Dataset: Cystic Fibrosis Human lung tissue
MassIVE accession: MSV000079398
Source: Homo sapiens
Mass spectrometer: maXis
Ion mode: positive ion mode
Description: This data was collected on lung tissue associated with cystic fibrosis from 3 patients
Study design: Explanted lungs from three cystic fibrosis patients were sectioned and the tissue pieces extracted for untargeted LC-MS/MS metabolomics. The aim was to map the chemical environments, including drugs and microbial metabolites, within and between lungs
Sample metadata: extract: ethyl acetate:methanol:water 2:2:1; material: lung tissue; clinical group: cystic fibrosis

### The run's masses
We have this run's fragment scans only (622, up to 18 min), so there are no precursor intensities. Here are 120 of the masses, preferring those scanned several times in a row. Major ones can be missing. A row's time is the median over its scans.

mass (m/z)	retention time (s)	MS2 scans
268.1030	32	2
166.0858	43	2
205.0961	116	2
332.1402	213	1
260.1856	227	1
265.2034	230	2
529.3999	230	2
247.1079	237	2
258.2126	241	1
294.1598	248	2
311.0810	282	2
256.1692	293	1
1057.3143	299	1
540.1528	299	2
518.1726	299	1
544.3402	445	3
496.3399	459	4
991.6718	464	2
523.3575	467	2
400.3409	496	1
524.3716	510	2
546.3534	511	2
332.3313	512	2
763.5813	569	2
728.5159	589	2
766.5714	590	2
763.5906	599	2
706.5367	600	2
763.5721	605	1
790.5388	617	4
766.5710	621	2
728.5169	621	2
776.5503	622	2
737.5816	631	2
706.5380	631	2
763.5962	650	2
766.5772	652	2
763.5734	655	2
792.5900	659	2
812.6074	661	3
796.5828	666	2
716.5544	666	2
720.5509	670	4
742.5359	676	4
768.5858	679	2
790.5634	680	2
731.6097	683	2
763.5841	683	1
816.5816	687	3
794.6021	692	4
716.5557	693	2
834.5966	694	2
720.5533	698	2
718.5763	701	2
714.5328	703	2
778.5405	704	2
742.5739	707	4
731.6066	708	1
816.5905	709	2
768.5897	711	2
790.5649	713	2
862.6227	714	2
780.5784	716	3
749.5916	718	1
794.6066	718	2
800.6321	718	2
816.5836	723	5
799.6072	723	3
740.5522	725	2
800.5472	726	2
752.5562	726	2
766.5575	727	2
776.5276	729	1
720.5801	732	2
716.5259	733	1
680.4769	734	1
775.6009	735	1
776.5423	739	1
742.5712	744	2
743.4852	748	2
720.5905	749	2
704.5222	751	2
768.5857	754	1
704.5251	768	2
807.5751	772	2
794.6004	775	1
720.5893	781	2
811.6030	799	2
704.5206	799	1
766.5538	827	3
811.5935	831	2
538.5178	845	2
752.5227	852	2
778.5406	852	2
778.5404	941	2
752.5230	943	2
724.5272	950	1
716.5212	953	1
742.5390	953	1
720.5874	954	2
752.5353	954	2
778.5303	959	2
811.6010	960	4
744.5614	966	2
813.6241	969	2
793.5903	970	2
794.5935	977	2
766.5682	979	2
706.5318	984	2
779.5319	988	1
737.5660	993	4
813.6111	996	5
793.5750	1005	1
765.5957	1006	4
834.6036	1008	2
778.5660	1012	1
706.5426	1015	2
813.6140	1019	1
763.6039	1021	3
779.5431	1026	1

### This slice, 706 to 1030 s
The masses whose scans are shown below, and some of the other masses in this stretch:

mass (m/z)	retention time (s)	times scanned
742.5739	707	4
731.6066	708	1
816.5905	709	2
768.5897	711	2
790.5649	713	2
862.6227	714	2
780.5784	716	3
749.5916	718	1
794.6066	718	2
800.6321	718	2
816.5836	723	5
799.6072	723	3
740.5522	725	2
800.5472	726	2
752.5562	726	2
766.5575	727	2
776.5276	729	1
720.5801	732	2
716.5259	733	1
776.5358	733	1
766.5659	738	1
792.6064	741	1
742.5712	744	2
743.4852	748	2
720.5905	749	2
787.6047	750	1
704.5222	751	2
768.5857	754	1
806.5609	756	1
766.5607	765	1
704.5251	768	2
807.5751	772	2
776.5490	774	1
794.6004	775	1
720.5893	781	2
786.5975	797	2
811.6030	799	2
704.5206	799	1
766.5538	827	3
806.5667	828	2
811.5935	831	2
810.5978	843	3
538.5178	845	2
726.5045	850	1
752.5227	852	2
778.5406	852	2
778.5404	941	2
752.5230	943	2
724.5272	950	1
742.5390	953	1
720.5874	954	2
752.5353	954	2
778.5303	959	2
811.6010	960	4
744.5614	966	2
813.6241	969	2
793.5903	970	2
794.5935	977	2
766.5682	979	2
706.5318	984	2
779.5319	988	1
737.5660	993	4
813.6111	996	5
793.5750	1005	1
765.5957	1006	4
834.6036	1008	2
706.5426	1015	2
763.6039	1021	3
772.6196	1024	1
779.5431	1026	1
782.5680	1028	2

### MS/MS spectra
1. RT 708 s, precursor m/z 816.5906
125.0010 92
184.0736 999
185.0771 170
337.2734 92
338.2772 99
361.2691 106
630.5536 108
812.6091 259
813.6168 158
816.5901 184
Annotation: Best ion formula, uncertain: C46H84NNaO7P+. This ion alone may not settle the call.
Peak assignments: 337.2734 C21H37O3+; 361.2691 C21H38NaO3+; 816.5901 precursor

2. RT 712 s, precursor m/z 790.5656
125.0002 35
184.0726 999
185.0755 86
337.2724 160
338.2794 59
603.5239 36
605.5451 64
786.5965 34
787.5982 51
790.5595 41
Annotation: C42H81NO10P+; most likely C42H80NO10P as [M+H]+. No structure assigned. Class: Glycerophospholipids.
Peak assignments: 337.2724 C21H37O3+; 338.2794 C17H41NO3P+; 790.5595 precursor

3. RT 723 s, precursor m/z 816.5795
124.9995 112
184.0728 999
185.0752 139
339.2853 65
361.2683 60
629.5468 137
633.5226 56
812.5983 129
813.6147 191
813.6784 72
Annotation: Best ion formula, uncertain: C44H83NO10P+. A better scan would help confirm this.
Peak assignments: 339.2853 C21H39O3+; 629.5468 C41H73O4+

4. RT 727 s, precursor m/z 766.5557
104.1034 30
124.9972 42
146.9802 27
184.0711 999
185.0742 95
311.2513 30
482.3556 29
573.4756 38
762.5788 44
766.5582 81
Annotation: C40H81NO10P+; most likely C40H80NO10P as [M+H]+. No structure assigned. A better scan would help confirm this.

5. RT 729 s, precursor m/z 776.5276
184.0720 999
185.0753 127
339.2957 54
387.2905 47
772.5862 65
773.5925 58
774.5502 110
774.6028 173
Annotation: C44H75NO8P+; most likely C44H74NO8P as [M+H]+. No structure assigned. Class: Glycerophospholipids. A better scan would help confirm this.

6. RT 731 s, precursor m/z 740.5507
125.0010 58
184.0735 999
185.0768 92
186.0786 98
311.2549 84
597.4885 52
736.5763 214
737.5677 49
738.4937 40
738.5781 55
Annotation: Candidate ion formulas, none certain: C40H80NNaO7P+, score 0.14. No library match.

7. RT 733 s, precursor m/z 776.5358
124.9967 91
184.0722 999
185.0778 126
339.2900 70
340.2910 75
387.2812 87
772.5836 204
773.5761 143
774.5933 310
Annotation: Best ion formula, uncertain: C41H79NO10P+.
Peak assignments: 339.2900 C21H39O3+

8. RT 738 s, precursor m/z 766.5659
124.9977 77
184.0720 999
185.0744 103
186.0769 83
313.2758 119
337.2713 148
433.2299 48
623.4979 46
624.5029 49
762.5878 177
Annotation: Best ion formula, uncertain: C40H81NO10P+. A better scan would help confirm this.
Peak assignments: 337.2713 C21H37O3+; 623.4979 C34H72O7P+

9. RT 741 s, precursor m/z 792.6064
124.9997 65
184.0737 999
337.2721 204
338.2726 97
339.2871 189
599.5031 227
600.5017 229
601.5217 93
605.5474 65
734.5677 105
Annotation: A weak lead: PS O-37:0, C43H86NO9P, [M+H]+.
Peak assignments: 337.2721 C21H37O3+; 339.2871 C21H39O3+; 605.5474 C39H73O4+; 734.5677 C40H81NO8P+ loss of C3H6O

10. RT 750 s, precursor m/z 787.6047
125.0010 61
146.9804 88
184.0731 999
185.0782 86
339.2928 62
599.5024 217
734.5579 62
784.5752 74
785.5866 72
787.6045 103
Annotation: Best ion formula, uncertain: C44H85NO8P+. Class: Glycerophospholipids. The selected precursor is its M+1 isotope peak.

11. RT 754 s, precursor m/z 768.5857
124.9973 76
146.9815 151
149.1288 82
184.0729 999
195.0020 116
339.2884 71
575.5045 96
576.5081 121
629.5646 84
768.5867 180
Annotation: Best ion formula, uncertain: C44H83NO7P+. A better scan would help confirm this.
Peak assignments: 339.2884 C21H39O3+; 575.5045 C37H67O4+; 576.5081 C33H71NO4P+; 768.5867 precursor

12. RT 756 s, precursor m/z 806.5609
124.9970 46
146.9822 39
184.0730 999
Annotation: C46H81NO8P+; most likely C46H80NO8P as [M+H]+. No structure assigned. Class: Glycerophospholipids.

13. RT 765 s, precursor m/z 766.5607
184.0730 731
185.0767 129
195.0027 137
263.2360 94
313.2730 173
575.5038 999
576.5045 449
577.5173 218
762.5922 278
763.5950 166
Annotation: Best ion formula, uncertain: C40H81NO10P+. Class: Glycerophospholipids. A better scan would help confirm this.
Peak assignments: 263.2360 C18H31O+; 313.2730 C19H37O3+; 575.5038 C37H67O4+; 577.5173 C37H69O4+

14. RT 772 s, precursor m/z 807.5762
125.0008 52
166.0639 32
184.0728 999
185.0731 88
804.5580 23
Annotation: A weak lead: PC 38:6, C46H80NO8P, [M+H]+. The selected precursor is its M+1 isotope peak.

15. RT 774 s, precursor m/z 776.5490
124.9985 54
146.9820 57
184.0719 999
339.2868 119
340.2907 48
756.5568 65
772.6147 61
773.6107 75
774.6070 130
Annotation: Best ion formula, uncertain: C41H79NO10P+. A better scan would help confirm this.
Peak assignments: 339.2868 C21H39O3+

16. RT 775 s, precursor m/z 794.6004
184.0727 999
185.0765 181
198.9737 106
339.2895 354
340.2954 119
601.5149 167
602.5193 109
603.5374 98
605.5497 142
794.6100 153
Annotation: C46H85NO7P+; most likely C46H84NO7P as [M+H]+. No structure assigned. Class: Glycerophospholipids. A better scan would help confirm this.
Peak assignments: 339.2895 C21H39O3+; 601.5149 C39H69O4+; 603.5374 C39H71O4+; 605.5497 C39H73O4+; 794.6100 precursor

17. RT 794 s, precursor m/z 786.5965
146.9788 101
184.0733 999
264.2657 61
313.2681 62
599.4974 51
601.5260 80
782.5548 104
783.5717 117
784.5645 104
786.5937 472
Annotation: Best ion formula, uncertain: C44H85NO8P+.
Peak assignments: 264.2657 C18H34N+; 786.5937 precursor

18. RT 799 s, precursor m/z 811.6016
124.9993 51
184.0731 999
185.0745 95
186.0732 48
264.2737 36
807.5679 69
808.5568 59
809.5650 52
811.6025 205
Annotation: Likely the lipid PC 38:4 (C46H84NO8P, [M+H]+). The selected precursor is its M+1 isotope peak.

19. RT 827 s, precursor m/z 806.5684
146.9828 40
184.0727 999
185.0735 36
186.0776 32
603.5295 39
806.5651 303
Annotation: C46H81NO8P+; most likely C46H80NO8P as [M+H]+. No structure assigned. Class: Glycerophospholipids. A better scan would help confirm this.
Peak assignments: 146.9828 C4H4O4P+; 806.5651 precursor

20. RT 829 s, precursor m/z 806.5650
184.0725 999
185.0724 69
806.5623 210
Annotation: C46H81NO8P+; most likely C46H80NO8P as [M+H]+. No structure assigned. Class: Glycerophospholipids. A better scan would help confirm this.

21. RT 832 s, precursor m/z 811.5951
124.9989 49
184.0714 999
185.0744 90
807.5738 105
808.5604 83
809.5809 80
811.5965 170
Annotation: Best ion formula, uncertain: C45H84N2O8P+. This ion alone may not settle the call.

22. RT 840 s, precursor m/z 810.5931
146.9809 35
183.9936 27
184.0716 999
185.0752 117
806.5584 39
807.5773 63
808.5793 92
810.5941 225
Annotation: C46H85NO8P+; most likely C46H84NO8P as [M+H]+. No structure assigned. Class: Glycerophospholipids. A better scan would help confirm this.

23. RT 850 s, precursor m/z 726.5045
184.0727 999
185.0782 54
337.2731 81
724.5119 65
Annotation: Likely the lipid PC 32:4 (C40H72NO8P, [M+H]+).
Peak assignments: 337.2731 C21H37O3+

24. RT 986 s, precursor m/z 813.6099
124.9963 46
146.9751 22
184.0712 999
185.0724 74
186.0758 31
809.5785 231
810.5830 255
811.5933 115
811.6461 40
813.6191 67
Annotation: C45H86N2O8P+; most likely C45H82NO8P as [M+NH4]+. No structure assigned.

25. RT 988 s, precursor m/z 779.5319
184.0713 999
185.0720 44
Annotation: Best ion formula, uncertain: C41H77N2NaO8P+. This ion alone may not settle the call.

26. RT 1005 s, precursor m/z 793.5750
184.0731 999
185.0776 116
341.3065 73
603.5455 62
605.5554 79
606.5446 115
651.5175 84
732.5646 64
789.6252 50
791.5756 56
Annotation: A weak lead: PC 34:1;O2, C42H82NO10P, [M+H]+. The selected precursor is its M+1 isotope peak.

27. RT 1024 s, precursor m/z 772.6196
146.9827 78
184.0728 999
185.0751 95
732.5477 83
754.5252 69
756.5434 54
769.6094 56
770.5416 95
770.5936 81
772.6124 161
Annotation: Lipid PC O-36:2 (C44H86NO7P, [M+H]+); chains and positions are not fixed. A better scan would help confirm this.
Peak assignments: 146.9827 C4H4O4P+; 772.6124 precursor

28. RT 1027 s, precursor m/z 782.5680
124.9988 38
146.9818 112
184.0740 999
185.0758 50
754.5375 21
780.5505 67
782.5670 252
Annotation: Best ion formula, uncertain: C44H81NO8P+. Class: Glycerophospholipids.

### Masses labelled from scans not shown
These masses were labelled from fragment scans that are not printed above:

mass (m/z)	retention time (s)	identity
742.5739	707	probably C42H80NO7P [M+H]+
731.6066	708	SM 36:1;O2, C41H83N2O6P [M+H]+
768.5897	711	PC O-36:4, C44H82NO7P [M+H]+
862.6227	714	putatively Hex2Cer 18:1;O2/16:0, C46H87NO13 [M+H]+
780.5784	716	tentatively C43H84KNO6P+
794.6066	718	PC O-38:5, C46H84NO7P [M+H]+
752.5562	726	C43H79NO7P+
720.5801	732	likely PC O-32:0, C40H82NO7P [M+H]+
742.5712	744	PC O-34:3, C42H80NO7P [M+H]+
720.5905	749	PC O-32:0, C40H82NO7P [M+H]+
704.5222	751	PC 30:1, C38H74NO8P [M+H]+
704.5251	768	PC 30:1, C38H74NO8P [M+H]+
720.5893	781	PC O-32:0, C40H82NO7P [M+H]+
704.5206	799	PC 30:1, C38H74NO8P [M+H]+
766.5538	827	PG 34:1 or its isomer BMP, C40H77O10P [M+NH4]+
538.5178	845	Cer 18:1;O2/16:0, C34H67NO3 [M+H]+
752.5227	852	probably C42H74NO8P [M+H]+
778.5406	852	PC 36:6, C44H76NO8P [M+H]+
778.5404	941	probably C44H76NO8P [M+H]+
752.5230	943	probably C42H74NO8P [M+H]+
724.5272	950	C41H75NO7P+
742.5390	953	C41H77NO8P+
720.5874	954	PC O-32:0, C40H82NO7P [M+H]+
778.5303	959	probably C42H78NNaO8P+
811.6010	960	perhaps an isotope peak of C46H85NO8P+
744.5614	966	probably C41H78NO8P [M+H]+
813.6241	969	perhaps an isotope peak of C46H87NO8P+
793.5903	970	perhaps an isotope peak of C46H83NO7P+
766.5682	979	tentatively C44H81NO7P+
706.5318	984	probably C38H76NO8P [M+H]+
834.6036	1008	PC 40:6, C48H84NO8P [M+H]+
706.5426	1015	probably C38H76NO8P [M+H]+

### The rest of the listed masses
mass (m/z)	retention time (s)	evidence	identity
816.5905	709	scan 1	tentatively C46H84NNaO7P+
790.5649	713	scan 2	probably C42H80NO10P [M+H]+
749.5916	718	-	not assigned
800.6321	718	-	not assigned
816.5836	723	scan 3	tentatively C44H83NO10P+
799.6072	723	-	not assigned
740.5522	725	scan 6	not assigned
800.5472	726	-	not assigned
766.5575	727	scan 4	probably C40H80NO10P [M+H]+
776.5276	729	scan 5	probably C44H74NO8P [M+H]+
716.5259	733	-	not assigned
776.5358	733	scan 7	tentatively C41H79NO10P+
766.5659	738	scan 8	tentatively C40H81NO10P+
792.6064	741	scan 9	tentatively PS O-37:0, C43H86NO9P [M+H]+
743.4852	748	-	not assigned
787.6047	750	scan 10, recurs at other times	perhaps an isotope peak of C44H85NO8P+ (perhaps background, or a peak's tail)
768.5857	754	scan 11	tentatively C44H83NO7P+
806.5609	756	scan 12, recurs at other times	probably C46H80NO8P [M+H]+ (perhaps background, or a peak's tail)
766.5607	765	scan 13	tentatively C40H81NO10P+
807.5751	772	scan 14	perhaps an isotope peak of C46H81NO8P+
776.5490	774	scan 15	tentatively C41H79NO10P+
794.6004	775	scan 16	probably C46H84NO7P [M+H]+
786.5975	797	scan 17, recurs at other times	tentatively C44H85NO8P+ (perhaps background, or a peak's tail)
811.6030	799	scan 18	perhaps an isotope peak of C46H85NO8P+
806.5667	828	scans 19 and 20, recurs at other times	probably C46H80NO8P [M+H]+ (perhaps background, or a peak's tail)
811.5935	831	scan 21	tentatively C45H84N2O8P+
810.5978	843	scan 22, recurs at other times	probably C46H84NO8P [M+H]+ (perhaps background, or a peak's tail)
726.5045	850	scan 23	likely PC 32:4, C40H72NO8P [M+H]+
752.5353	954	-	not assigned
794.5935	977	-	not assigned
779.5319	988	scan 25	tentatively C41H77N2NaO8P+
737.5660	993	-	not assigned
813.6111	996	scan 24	probably C45H82NO8P [M+NH4]+
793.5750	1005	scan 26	perhaps an isotope peak of C42H83NO10P+
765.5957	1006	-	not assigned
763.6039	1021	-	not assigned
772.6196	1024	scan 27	likely PC O-36:2, C44H86NO7P [M+H]+
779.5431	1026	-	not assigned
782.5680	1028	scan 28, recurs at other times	tentatively C44H81NO8P+ (perhaps background, or a peak's tail)